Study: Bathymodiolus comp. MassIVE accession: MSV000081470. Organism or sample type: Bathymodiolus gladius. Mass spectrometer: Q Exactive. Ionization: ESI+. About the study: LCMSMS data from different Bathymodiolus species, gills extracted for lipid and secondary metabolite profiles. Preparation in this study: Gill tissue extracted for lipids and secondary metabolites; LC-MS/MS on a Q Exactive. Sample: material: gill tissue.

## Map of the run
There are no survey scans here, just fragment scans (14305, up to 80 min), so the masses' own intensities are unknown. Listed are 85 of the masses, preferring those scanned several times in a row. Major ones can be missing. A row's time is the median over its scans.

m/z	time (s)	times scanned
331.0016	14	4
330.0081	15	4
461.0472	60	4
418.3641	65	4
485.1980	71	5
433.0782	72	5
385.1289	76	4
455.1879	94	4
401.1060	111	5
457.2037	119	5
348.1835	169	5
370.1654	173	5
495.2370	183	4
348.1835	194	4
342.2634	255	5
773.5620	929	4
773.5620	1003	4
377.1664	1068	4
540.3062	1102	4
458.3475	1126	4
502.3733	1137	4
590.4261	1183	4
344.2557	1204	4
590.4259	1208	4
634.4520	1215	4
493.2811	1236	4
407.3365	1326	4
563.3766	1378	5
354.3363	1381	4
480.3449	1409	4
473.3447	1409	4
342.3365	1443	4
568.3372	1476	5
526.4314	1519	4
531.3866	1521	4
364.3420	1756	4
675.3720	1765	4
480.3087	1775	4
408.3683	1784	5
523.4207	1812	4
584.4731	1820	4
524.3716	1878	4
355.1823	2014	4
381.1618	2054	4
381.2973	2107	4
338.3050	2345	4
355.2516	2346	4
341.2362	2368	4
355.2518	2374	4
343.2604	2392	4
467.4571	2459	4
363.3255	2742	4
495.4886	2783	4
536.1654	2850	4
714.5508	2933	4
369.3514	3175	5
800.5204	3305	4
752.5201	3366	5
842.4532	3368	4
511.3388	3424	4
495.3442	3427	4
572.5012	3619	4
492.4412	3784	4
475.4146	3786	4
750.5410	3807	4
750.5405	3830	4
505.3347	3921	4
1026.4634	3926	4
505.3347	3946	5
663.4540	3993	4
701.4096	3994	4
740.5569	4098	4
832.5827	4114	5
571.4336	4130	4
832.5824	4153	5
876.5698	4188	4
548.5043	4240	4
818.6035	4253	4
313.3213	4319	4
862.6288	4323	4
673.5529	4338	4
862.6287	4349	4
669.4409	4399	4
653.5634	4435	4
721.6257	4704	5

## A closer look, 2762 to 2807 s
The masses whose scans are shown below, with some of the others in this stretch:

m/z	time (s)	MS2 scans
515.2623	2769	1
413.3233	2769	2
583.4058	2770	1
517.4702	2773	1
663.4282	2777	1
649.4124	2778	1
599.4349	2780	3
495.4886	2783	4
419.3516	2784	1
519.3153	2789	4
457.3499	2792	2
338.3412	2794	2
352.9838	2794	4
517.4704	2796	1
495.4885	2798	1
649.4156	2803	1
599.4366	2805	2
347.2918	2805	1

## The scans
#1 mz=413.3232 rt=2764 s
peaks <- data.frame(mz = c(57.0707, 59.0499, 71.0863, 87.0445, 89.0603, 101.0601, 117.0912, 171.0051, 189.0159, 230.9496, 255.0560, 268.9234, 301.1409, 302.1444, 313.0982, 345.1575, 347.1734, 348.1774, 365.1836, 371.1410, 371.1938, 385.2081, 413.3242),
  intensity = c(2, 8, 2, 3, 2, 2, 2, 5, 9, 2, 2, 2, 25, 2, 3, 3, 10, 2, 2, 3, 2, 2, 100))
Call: Low-mass fragments fit 117.0912 C6H13O2+, 101.0601 C5H9O2+, 89.0603 C4H9O2+, 87.0445 C4H7O2+. Formula: undetermined. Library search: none.

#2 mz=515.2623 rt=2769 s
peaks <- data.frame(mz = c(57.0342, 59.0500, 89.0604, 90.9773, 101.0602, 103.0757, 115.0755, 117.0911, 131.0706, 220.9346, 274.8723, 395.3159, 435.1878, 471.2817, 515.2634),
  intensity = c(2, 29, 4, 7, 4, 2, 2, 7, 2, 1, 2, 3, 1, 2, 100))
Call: Low-mass fragments fit 131.0706 C6H11O3+, 117.0911 C6H13O2+, 115.0755 C6H11O2+, 103.0757 C5H11O2+, 101.0602 C5H9O2+, 89.0604 C4H9O2+. Commonly read as 89.0604 (polyethylene glycol unit), though other structures fit. Formula: undetermined. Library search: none.

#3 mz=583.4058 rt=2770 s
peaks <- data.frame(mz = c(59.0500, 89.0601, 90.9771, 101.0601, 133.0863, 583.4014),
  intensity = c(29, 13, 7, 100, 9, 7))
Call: Candidate ion formulas, none certain: C29H59O11+, score 0.52. The first would be C29H58O11 as [M+H]+. Under C29H59O11+: peaks explained: 133.0863 C6H13O3+, 101.0601 C5H9O2+, 89.0601 C4H9O2+, 59.0500 C3H7O+. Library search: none.

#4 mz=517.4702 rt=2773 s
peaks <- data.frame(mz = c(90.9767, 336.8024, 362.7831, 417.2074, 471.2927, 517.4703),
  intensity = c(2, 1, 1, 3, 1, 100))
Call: Ion formula C31H62N2NaO2+; adduct and structure open. Another ion of the same compound would help confirm this.

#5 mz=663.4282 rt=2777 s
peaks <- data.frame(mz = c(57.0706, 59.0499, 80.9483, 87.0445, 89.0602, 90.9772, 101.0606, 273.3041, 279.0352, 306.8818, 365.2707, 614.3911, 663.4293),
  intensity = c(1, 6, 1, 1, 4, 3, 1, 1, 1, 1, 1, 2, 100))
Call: Low-mass fragments fit 89.0602 C4H9O2+, 87.0445 C4H7O2+. Commonly read as 89.0602 (polyethylene glycol unit), though other structures fit. Formula: undetermined. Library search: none.

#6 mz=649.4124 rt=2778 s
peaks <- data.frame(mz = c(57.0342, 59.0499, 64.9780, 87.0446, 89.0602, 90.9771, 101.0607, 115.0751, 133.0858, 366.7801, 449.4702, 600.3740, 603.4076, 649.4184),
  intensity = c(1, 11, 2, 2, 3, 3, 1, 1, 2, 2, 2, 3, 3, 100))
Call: Neutral losses: CH2O2 to 603.4076. Low-mass fragments fit 89.0602 C4H9O2+, 87.0446 C4H7O2+. Commonly read as 89.0602 (polyethylene glycol unit), though other structures fit. Formula: undetermined. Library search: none.

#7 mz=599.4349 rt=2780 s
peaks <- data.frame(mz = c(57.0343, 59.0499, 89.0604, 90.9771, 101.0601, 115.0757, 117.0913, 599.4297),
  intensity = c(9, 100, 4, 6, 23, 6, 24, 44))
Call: Tentatively CC(O)COC(C)COC(C)COC(C)COC(C)COCC(C)OCC(C)OCC(C)OCC(C)OCC(C)O or a related isomer (C30H62O11, [M+H]+). (p = 0.52). Class: Organooxygen compounds.
Peak formulas, by exact mass:
117.0913: C6H13O2+
115.0757: C6H11O2+
101.0601: C5H9O2+
89.0604: C4H9O2+
59.0499: C3H7O+
57.0343: C3H5O+

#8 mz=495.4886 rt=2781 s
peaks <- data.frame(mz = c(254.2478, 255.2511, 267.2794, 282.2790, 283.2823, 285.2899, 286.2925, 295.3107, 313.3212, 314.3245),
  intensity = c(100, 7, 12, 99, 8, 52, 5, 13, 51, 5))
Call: Ion C31H63N2O2+, likely [M+H]+ of C31H62N2O2; structure open.

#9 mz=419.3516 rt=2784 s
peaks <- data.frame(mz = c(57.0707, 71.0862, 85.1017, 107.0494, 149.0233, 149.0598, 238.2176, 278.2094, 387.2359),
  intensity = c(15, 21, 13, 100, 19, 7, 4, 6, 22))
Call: Ion C27H47O3+, likely [M+H]+ of C27H46O3; structure open. (p = 0.95). Class: Fatty Acyls.
Peak formulas, by exact mass:
149.0598: C9H9O2+
107.0494: C7H7O+
85.1017: C6H13+
71.0862: C5H11+
57.0707: C4H9+
Possible structures for C27H46O3 [M+H]+ (probability):
octadecyl 3-(4-hydroxyphenyl)propanoate, CCCCCCCCCCCCCCCCCCOC(=O)CCc1ccc(O)cc1 0.29
not listed 0.71

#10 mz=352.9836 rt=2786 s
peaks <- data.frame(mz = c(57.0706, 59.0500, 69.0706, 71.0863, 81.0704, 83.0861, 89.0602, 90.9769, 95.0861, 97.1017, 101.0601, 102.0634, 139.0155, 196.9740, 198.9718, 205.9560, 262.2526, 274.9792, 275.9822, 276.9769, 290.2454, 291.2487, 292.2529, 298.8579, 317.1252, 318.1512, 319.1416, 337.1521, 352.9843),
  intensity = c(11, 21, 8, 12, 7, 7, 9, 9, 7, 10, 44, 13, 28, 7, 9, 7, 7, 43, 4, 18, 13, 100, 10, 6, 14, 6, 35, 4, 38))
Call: Low-mass fragments fit 101.0601 C5H9O2+, 97.1017 C7H13+, 95.0861 C7H11+, 89.0602 C4H9O2+, 83.0861 C6H11+, 81.0704 C6H9+. Formula: undetermined. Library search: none.

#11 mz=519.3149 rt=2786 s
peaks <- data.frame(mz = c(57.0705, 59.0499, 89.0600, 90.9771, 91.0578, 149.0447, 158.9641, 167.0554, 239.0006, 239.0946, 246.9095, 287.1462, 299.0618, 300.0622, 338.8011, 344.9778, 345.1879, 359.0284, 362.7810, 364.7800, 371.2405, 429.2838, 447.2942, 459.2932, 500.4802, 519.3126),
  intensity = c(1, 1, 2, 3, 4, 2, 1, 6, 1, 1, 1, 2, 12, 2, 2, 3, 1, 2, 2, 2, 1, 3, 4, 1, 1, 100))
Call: Reads as siloxane background ion. (p = 0.95)

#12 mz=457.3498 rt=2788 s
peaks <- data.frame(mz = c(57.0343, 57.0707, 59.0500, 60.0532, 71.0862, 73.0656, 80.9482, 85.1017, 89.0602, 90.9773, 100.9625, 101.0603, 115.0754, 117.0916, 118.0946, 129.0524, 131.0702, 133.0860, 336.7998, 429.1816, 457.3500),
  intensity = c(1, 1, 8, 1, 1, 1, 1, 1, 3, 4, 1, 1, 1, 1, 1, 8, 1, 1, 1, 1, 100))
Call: Low-mass fragments fit 133.0860 C6H13O3+, 131.0702 C6H11O3+, 117.0916 C6H13O2+, 115.0754 C6H11O2+, 101.0603 C5H9O2+, 89.0602 C4H9O2+, 85.1017 C6H13+, 71.0862 C5H11+. Commonly read as 89.0602 (polyethylene glycol unit), though other structures fit. Formula: undetermined. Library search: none.

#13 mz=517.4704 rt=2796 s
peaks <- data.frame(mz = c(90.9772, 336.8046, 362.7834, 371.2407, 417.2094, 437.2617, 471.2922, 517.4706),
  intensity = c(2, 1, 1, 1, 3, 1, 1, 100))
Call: Ion formula C31H62N2NaO2+; adduct and structure open. Another ion of the same compound would help confirm this.

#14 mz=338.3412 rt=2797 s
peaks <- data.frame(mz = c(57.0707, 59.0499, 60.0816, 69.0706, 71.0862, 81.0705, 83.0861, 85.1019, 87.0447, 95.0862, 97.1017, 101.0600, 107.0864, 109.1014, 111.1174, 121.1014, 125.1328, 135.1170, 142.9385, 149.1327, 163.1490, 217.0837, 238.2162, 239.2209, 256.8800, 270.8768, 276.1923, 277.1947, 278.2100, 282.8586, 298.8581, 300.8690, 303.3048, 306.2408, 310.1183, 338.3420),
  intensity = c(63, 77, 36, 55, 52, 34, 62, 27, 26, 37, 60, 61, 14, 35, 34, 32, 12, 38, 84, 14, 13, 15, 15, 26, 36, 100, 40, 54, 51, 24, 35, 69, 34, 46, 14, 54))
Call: Ion formula C22H44NO+; adduct and structure open. (p = 0.98).
Peak formulas, by exact mass:
338.3420: C22H44NO+ precursor
303.3048: C22H39+ loss of H2O + NH3
163.1490: C12H19+
149.1327: C11H17+
135.1170: C10H15+
125.1328: C9H17+
121.1014: C9H13+
111.1174: C8H15+
109.1014: C8H13+
107.0864: C8H11+
97.1017: C7H13+
95.0862: C7H11+
85.1019: C6H13+
83.0861: C6H11+
81.0705: C6H9+
71.0862: C5H11+
69.0706: C5H9+
60.0816: C3H10N+
59.0499: C3H7O+
57.0707: C4H9+

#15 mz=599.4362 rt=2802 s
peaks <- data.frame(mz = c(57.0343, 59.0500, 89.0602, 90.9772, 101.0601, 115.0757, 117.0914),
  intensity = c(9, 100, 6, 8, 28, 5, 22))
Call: Tentatively CC(O)COC(C)COC(C)COC(C)COC(C)COCC(C)OCC(C)OCC(C)OCC(C)OCC(C)O or a related isomer (C30H62O11, [M+H]+). (p = 0.52). Class: Organooxygen compounds.
Peak formulas, by exact mass:
117.0914: C6H13O2+
115.0757: C6H11O2+
101.0601: C5H9O2+
89.0602: C4H9O2+
59.0500: C3H7O+
57.0343: C3H5O+

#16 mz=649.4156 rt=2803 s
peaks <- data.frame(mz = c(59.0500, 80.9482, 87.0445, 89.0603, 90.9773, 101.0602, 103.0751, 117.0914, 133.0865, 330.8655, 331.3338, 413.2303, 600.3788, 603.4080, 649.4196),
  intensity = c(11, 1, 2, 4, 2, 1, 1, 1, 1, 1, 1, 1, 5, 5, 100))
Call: Low-mass fragments fit 133.0865 C6H13O3+, 117.0914 C6H13O2+, 101.0602 C5H9O2+, 89.0603 C4H9O2+, 87.0445 C4H7O2+. Commonly read as 89.0603 (polyethylene glycol unit), though other structures fit. Formula: undetermined. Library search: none.

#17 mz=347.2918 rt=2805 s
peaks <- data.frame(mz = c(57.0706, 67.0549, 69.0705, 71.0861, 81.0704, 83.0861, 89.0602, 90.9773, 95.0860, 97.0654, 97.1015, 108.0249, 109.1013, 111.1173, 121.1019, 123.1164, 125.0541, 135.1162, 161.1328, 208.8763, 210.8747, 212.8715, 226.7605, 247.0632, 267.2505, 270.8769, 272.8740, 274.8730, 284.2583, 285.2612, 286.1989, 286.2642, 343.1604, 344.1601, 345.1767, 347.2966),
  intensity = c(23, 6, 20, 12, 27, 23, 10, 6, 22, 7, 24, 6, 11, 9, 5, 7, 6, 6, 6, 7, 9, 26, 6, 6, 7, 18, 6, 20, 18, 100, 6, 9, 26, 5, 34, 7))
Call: Ion formula C21H40NaO2+; adduct and structure open. Another ion of the same compound would help confirm this.

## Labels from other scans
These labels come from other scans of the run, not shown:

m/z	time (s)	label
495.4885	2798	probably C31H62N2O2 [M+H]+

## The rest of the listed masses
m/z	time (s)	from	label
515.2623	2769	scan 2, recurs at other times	unknown (perhaps background, or a peak's tail)
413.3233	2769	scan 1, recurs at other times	unknown (perhaps background, or a peak's tail)
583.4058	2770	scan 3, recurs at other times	unknown (perhaps background, or a peak's tail)
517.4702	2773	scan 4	probably C31H62N2NaO2+
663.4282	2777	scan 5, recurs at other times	unknown (perhaps background, or a peak's tail)
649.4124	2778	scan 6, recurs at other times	unknown (perhaps background, or a peak's tail)
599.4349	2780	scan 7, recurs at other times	tentatively CC(O)COC(C)COC(C)COC(C)COC(C)COCC(C)OCC(C)OCC(C)OCC(C)OCC(C)O or an isomer, C30H62O11 [M+H]+, usually a lab contaminant (perhaps background, or a peak's tail)
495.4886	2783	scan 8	probably C31H62N2O2 [M+H]+
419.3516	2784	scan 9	probably C27H46O3 [M+H]+
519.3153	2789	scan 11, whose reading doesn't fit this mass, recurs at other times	unknown (perhaps background, or a peak's tail)
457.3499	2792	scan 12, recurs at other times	unknown (perhaps background, or a peak's tail)
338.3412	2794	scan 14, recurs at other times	C22H44NO+ (perhaps background, or a peak's tail)
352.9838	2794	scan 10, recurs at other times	unknown (perhaps background, or a peak's tail)
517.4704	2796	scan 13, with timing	probably [M+Na]+ of the molecule that gives 495.4885 (C31H62N2O2)
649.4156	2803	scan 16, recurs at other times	unknown (perhaps background, or a peak's tail)
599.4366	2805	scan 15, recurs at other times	tentatively CC(O)COC(C)COC(C)COC(C)COC(C)COCC(C)OCC(C)OCC(C)OCC(C)OCC(C)O or an isomer, C30H62O11 [M+H]+, usually a lab contaminant (perhaps background, or a peak's tail)
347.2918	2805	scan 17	probably C21H40NaO2+

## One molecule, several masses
- At 2798 s, 2 masses probably come from one molecule, C31H62N2O2: 495.4885 [M+H]+ and 517.4704 [M+Na]+.